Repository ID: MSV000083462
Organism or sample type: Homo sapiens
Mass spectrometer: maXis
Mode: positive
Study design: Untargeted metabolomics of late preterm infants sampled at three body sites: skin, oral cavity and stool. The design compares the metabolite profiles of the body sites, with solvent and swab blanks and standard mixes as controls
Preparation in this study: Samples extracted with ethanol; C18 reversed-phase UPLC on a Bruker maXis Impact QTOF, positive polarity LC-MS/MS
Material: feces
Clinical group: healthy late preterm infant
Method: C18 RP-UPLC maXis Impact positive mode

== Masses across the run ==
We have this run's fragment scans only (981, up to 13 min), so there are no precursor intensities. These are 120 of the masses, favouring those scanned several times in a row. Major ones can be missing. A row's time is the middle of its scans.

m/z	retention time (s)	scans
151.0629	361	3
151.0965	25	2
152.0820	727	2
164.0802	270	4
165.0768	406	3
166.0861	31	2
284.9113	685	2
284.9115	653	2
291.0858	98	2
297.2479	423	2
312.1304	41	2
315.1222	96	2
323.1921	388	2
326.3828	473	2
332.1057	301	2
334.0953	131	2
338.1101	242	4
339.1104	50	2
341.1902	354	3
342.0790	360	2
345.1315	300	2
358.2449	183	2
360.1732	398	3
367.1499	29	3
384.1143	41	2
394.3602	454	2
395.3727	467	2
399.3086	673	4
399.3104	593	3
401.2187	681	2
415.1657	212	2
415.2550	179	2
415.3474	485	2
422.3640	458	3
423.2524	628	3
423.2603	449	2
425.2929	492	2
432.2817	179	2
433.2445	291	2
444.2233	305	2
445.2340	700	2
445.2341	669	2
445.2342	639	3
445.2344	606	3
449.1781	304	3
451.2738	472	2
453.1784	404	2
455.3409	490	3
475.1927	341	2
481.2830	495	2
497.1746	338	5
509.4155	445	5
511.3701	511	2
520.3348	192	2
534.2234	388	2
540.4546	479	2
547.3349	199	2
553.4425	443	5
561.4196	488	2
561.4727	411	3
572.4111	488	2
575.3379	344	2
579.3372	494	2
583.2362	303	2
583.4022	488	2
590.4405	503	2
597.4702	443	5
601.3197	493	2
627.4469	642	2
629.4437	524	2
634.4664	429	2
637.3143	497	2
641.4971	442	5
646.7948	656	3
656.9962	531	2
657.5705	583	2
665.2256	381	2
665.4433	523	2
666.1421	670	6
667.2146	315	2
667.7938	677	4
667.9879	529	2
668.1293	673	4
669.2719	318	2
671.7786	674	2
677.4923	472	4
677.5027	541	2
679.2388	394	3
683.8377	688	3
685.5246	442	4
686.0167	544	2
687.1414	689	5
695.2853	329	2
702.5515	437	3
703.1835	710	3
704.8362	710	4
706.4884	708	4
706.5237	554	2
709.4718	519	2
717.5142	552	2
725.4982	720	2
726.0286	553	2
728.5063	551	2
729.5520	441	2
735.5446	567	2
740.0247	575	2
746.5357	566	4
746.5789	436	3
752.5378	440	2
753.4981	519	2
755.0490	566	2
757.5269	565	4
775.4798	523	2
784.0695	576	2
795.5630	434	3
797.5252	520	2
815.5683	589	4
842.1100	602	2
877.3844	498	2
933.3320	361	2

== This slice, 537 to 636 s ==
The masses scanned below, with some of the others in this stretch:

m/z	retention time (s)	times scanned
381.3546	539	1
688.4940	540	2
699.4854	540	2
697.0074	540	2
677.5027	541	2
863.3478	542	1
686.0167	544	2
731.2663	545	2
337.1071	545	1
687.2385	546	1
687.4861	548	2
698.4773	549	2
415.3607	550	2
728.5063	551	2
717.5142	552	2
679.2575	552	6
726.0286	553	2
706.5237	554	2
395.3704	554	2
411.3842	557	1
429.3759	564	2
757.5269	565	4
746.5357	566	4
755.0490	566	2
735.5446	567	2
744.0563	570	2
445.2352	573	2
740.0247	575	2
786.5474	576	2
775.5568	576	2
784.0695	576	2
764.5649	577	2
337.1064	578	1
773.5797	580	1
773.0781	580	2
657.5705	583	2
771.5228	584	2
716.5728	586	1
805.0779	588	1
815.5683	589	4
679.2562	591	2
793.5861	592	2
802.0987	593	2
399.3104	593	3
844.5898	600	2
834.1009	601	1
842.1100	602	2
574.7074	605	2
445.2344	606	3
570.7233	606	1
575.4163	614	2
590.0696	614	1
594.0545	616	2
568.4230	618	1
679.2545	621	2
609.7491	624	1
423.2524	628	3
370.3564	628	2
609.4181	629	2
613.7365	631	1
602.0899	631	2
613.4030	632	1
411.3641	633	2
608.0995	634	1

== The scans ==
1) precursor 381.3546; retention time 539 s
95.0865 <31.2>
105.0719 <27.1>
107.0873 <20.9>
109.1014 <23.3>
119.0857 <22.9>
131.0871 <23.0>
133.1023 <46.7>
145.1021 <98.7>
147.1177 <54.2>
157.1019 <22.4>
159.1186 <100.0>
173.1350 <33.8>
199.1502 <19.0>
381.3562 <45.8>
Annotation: Ion C28H45+, likely [M+H-2H2O]+ of C28H48O2; structure open.
Peak formulas, by exact mass: 95.0865 = C7H11+; 105.0719 = C8H9+; 107.0873 = C8H11+; 109.1014 = C8H13+; 119.0857 = C9H11+; 131.0871 = C10H11+; 133.1023 = C10H13+; 145.1021 = C11H13+; 147.1177 = C11H15+; 157.1019 = C12H13+; 159.1186 = C12H15+; 173.1350 = C13H17+; 199.1502 = C15H19+; 381.3562 = C28H45+ precursor

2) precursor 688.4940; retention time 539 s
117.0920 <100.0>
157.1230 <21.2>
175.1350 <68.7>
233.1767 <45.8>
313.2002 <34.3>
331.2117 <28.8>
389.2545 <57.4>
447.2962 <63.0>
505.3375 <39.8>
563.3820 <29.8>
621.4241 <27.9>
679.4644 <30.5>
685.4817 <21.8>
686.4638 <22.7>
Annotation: Best ion formula, uncertain: C37H70NO10+.
Peak formulas, by exact mass: 117.0920 = C6H13O2+; 157.1230 = C9H17O2+; 175.1350 = C9H19O3+; 233.1767 = C12H25O4+; 313.2002 = C17H29O5+; 331.2117 = C17H31O6+; 389.2545 = C20H37O7+; 447.2962 = C23H43O8+; 505.3375 = C26H49O9+; 563.3820 = C29H55O10+

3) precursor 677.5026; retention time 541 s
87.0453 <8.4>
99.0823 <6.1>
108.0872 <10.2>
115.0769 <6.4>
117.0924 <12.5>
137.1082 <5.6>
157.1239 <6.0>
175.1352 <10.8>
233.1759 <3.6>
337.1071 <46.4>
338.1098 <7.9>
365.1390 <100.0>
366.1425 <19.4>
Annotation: By mass alone: 99.0823 C6H11O+, 87.0453 C4H7O2+.

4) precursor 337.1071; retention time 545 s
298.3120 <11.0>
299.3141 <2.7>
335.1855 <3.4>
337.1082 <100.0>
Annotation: Best ion formula, uncertain: C18H18NaO5+. A better scan would help confirm this.

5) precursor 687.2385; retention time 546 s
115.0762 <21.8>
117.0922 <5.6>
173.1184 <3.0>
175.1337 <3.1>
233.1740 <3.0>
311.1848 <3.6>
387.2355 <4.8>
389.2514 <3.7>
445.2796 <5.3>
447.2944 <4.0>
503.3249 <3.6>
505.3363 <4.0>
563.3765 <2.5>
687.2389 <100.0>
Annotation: Ranked ion formulas (unconfirmed): C27H43O20+, score 0.47.

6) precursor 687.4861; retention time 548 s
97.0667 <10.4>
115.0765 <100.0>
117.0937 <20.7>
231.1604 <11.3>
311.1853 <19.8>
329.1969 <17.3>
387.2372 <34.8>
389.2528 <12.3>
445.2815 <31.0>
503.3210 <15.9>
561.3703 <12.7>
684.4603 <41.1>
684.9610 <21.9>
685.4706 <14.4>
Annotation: By mass alone: 97.0667 C6H9O+.

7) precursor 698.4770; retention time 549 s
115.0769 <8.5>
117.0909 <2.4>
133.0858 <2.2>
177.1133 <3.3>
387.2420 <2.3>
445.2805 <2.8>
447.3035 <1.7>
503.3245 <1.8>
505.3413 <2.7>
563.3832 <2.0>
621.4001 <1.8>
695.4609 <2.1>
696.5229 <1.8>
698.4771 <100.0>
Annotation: Ion C38H69NO8P+, likely [M+H]+ of C38H68NO8P; structure open. A better scan would help confirm this.
Peak formulas, by exact mass: 115.0769 = C6H11O2+; 117.0909 = C6H13O2+; 447.3035 = C27H44O3P+; 621.4001 = C35H58O7P+; 698.4771 = C38H69NO8P+ precursor

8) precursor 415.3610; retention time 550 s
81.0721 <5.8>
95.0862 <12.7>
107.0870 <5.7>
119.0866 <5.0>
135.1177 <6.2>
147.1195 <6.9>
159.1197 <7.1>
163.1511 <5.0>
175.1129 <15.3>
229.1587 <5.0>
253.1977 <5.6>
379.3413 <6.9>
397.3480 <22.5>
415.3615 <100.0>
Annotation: Ion C28H47O2+, likely [M+H]+ of C28H46O2; structure open. Class: Steroids and steroid derivatives.
Peak formulas, by exact mass: 95.0862 = C7H11+; 107.0870 = C8H11+; 119.0866 = C9H11+; 135.1177 = C10H15+; 175.1129 = C12H15O+; 229.1587 = C16H21O+; 379.3413 = C28H43+ loss of 2 H2O; 397.3480 = C28H45O+ loss of H2O; 415.3615 = C28H47O2+ precursor

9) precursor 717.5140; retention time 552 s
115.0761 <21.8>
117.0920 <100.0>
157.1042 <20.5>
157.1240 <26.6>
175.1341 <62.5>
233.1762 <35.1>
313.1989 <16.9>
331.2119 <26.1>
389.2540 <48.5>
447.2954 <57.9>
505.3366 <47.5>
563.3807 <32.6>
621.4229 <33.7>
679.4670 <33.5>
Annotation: No confident match or formula.

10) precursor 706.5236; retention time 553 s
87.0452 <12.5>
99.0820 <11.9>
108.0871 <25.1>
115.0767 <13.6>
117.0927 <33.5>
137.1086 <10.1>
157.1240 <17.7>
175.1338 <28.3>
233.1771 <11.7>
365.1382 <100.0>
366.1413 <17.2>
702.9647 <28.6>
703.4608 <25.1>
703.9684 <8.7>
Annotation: By mass alone: 137.1086 C8H13N2+, 87.0452 C4H7O2+.

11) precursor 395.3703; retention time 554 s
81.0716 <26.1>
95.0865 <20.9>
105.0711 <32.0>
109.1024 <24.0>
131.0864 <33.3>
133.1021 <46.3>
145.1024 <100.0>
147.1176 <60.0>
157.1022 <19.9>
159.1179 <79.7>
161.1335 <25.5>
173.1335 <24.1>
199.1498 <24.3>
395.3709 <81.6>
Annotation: Best ion formula, uncertain: C29H47+.
Ranked candidates: Ikshusterol, CCC(CCC(C)C1CCC2C3C(O)C=C4CC(O)CCC4(C)C3CCC12C)C(C)C as [M+H-2H2O]+, p=19%; Stigmast-4-ene-3,6-diol, CCC(CCC(C)C1CCC2C3CC(O)C4=CC(O)CCC4(C)C3CCC12C)C(C)C as [M+H-2H2O]+, p=4%; CCC(CCC(C)C1CCC2C3C=CC4=CC=CCC4(C)C3CCC12C)C(C)C as [M+H]+, p=4%; something else, p=73%
Peak formulas, by exact mass: 81.0716 = C6H9+; 95.0865 = C7H11+; 105.0711 = C8H9+; 109.1024 = C8H13+; 131.0864 = C10H11+; 133.1021 = C10H13+; 145.1024 = C11H13+; 147.1176 = C11H15+; 157.1022 = C12H13+; 159.1179 = C12H15+; 161.1335 = C12H17+; 173.1335 = C13H17+; 199.1498 = C15H19+; 395.3709 = C29H47+ precursor

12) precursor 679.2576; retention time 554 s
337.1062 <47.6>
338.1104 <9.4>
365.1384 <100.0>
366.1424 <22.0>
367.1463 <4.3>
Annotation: Ranked ion formulas (unconfirmed): C40H39O10+, score 0.19.

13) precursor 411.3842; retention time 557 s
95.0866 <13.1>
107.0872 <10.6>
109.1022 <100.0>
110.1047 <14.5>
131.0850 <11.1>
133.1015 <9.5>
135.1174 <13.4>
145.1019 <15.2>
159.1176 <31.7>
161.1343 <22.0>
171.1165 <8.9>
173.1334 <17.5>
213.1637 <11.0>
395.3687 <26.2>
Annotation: Ion C26H51O3+, likely [M+H]+ of C26H50O3; structure open. A better scan would help confirm this.
Peak formulas, by exact mass: 95.0866 = C7H11+; 107.0872 = C8H11+; 109.1022 = C8H13+; 131.0850 = C10H11+; 133.1015 = C10H13+; 135.1174 = C10H15+; 145.1019 = C11H13+; 159.1176 = C12H15+; 161.1343 = C12H17+; 173.1334 = C13H17+

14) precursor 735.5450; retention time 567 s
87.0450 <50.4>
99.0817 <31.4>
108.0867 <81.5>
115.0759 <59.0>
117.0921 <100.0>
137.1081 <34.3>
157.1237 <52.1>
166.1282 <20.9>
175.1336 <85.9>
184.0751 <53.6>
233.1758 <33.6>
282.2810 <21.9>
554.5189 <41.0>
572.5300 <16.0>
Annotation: Best ion formula, uncertain: C42H76N2O6P+. A better scan would help confirm this.
Peak formulas, by exact mass: 87.0450 = C4H7O2+; 99.0817 = C6H11O+; 115.0759 = C6H11O2+; 117.0921 = C6H13O2+; 157.1237 = C9H17O2+; 175.1336 = C9H19O3+; 282.2810 = C18H36NO+

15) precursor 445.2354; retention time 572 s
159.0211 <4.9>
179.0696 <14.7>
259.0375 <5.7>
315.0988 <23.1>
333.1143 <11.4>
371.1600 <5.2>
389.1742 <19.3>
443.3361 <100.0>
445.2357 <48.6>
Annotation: Best ion formula, uncertain: C20H39NaO7P+.

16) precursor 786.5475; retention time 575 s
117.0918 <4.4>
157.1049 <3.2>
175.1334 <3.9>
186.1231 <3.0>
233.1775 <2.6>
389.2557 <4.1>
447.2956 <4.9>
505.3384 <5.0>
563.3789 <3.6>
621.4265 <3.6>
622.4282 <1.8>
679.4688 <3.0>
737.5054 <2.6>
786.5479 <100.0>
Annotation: Best ion formula, uncertain: C44H78NNaO7P+. Another ion of the same compound would help confirm this.
Peak formulas, by exact mass: 117.0918 = C6H13O2+; 175.1334 = C9H19O3+; 233.1775 = C12H25O4+; 786.5479 = C44H78NNaO7P+ precursor

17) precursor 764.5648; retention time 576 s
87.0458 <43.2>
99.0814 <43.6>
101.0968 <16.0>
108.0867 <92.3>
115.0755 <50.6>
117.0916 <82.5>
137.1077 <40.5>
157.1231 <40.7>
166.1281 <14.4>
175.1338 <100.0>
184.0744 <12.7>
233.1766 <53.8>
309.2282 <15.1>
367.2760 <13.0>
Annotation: A weak lead: PC O-36:6, C44H78NO7P, [M+H]+. A better scan would help confirm this.
Peak formulas, by exact mass: 87.0458 = C4H7O2+; 99.0814 = C6H11O+; 101.0968 = C6H13O+; 115.0755 = C6H11O2+; 117.0916 = C6H13O2+; 157.1231 = C9H17O2+; 175.1338 = C9H19O3+; 233.1766 = C12H25O4+

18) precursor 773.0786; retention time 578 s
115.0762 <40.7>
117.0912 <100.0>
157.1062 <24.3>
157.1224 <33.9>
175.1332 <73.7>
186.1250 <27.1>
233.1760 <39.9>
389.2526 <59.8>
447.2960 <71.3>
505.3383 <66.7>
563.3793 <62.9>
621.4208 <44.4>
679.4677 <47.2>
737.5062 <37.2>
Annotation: Unassigned.

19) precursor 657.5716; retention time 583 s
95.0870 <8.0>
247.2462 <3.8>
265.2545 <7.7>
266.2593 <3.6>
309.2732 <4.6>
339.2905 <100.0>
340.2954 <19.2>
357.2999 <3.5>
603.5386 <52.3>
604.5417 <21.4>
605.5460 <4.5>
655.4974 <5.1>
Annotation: Best ion formula, uncertain: C39H77O7+.
Peak formulas, by exact mass: 95.0870 = C7H11+; 265.2545 = C18H33O+; 339.2905 = C21H39O3+; 603.5386 = C39H71O4+ loss of 3 H2O

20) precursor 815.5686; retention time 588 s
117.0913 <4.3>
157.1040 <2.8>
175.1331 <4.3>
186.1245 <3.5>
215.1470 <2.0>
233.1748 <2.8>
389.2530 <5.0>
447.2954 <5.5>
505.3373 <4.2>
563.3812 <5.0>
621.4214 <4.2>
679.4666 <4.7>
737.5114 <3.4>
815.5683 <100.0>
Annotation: Best ion formula, uncertain: C46H81NaO8P+. Another ion of the same compound would help confirm this.
Peak formulas, by exact mass: 117.0913 = C6H13O2+; 175.1331 = C9H19O3+; 233.1748 = C12H25O4+; 505.3373 = C28H51NaO4P+; 737.5114 = C40H75NaO8P+ loss of C6H6; 815.5683 = C46H81NaO8P+ precursor

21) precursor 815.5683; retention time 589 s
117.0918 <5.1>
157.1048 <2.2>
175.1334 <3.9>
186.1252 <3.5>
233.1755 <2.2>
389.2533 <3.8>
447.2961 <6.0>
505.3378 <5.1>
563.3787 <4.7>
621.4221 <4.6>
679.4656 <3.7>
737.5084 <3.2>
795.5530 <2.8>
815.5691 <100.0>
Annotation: Best ion formula, uncertain: C46H81NaO8P+. Another ion of the same compound would help confirm this.
Peak formulas, by exact mass: 117.0918 = C6H13O2+; 175.1334 = C9H19O3+; 233.1755 = C12H25O4+; 505.3378 = C28H51NaO4P+; 621.4221 = C34H63NaO6P+; 737.5084 = C40H75NaO8P+ loss of C6H6

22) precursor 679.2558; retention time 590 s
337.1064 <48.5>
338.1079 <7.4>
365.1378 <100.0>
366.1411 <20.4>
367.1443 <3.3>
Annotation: Ranked ion formulas (unconfirmed): C40H39O10+, score 0.15.

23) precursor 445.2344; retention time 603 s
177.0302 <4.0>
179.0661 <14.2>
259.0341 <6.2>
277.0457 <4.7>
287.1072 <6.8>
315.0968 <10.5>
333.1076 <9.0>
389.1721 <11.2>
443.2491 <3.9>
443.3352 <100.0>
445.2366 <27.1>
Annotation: Best ion formula, uncertain: C20H39NaO7P+. Some main peaks are unassigned, so the spectrum may be mixed.

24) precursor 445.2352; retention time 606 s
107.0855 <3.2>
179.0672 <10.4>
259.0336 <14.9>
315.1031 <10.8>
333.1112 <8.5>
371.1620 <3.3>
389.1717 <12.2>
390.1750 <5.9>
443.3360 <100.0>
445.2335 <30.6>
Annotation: Best ion formula, uncertain: C20H39NaO7P+. Some main peaks are unassigned, so the spectrum may be mixed.

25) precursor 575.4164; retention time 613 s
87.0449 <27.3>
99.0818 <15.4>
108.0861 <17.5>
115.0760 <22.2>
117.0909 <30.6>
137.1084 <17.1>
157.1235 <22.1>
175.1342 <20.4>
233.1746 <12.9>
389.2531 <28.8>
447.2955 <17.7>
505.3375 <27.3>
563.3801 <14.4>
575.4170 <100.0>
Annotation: By mass alone: 137.1084 C8H13N2+, 87.0449 C4H7O2+.

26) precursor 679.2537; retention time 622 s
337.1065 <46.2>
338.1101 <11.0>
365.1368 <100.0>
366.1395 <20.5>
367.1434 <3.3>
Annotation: Ranked ion formulas (unconfirmed): C40H39O10+, score 0.12.

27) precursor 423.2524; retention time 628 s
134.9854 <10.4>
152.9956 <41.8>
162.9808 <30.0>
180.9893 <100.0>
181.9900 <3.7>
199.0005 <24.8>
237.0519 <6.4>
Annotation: Ion C20H40O7P+, likely [M+H]+ of C20H39O7P; structure open. A better scan would help confirm this.
Ranked candidates for C20H39O7P [M+H]+: dibutyl 2-dibutoxyphosphorylbutanedioate, CCCCOC(=O)CC(C(=O)OCCCC)P(=O)(OCCCC)OCCCC, p=30%; (1,4-dioctoxy-1,4-dioxobutan-2-yl)phosphonic acid, CCCCCCCCOC(=O)CC(C(=O)OCCCCCCCC)P(=O)(O)O, p=11%; something else, p=59%
Peak formulas, by exact mass: 134.9854 = C3H4O4P+; 152.9956 = C3H6O5P+; 162.9808 = C4H4O5P+; 180.9893 = C4H6O6P+; 199.0005 = C4H8O7P+; 237.0519 = C8H14O6P+

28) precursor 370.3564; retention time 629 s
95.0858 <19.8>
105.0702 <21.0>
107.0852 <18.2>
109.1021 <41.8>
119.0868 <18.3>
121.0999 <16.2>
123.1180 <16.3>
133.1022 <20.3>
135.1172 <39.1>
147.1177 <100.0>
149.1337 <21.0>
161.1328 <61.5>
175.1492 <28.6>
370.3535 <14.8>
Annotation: Best ion formula, uncertain: C27H45+. The selected precursor is its M+1 isotope peak.

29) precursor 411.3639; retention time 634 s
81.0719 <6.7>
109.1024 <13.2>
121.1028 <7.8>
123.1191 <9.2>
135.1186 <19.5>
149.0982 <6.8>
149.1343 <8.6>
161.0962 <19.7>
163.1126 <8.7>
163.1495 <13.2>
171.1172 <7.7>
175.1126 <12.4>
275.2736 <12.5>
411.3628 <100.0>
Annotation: Ion C29H47O+, likely [M+H]+ of C29H46O; structure open. Class: Steroids and steroid derivatives. A better scan would help confirm this.
Ranked candidates for C29H46O [M+H]+: Stigmasta-4,6-dien-3-one, CCC(CCC(C)C1CCC2C3C=CC4=CC(=O)CCC4(C)C3CCC12C)C(C)C, p=35%; Stigmasta-3,5-dien-7-one, CCC(CCC(C)C1CCC2C3C(=O)C=C4C=CCCC4(C)C3CCC12C)C(C)C, p=6%; something else, p=59%
Peak formulas, by exact mass: 81.0719 = C6H9+; 109.1024 = C8H13+; 121.1028 = C9H13+; 123.1191 = C9H15+; 135.1186 = C10H15+; 149.0982 = C10H13O+; 149.1343 = C11H17+; 161.0962 = C11H13O+; 163.1126 = C11H15O+; 163.1495 = C12H19+; 171.1172 = C13H15+; 175.1126 = C12H15O+; 275.2736 = C20H35+; 411.3628 = C29H47O+ precursor

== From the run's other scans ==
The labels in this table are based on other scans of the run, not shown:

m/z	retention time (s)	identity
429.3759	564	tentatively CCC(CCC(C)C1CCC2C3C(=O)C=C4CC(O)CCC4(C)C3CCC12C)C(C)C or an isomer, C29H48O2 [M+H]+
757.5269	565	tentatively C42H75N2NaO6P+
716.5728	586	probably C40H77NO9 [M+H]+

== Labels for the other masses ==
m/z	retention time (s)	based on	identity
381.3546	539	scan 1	probably C28H48O2 [M+H-2H2O]+
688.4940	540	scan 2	tentatively C37H70NO10+
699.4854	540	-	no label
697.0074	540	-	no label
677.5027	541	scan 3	no label
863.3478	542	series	likely a PEG-type polymer or detergent, in a series with steps of C2H4O
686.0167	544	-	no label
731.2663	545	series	likely a PEG-type polymer or detergent, in a series with steps of C2H4O
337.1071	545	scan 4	tentatively C18H18NaO5+
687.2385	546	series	likely a PEG-type polymer or detergent, in a series with steps of C2H4O
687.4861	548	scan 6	no label
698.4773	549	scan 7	probably C38H68NO8P [M+H]+
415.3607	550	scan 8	probably C28H46O2 [M+H]+
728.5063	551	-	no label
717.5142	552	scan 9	no label
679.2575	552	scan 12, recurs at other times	no label (perhaps background, or a peak's tail)
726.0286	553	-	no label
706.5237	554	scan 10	no label
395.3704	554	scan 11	tentatively C29H47+
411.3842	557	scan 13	probably C26H50O3 [M+H]+
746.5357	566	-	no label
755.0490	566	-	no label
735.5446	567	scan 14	tentatively C42H76N2O6P+
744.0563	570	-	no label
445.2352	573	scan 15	tentatively C20H39NaO7P+
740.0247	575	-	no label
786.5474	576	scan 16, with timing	probably [M+Na]+ of the molecule that gives 764.5649 (tentatively PC O-36:6)
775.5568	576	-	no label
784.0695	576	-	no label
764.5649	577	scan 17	tentatively PC O-36:6, C44H78NO7P [M+H]+
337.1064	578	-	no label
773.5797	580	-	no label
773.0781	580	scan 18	no label
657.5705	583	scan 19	tentatively C39H77O7+
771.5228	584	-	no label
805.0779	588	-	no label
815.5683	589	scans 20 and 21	tentatively C46H81NaO8P+
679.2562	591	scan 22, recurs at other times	no label (perhaps background, or a peak's tail)
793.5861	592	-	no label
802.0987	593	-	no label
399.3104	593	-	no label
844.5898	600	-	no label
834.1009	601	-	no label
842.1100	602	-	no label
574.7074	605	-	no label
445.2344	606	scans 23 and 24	tentatively C20H39NaO7P+ (the spectrum may be mixed)
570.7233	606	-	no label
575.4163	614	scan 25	no label
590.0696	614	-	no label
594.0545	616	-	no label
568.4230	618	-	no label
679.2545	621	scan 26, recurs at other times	no label (perhaps background, or a peak's tail)
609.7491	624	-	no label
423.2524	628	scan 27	probably C20H39O7P [M+H]+
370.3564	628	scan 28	perhaps an isotope peak of C27H45+
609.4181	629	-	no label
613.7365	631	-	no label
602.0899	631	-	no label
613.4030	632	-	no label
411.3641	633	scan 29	probably C29H46O [M+H]+
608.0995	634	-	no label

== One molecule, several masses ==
- At 577 s, 2 masses probably come from one molecule, tentatively PC O-36:6 (C44H78NO7P): 764.5649 [M+H]+ and 786.5474 [M+Na]+.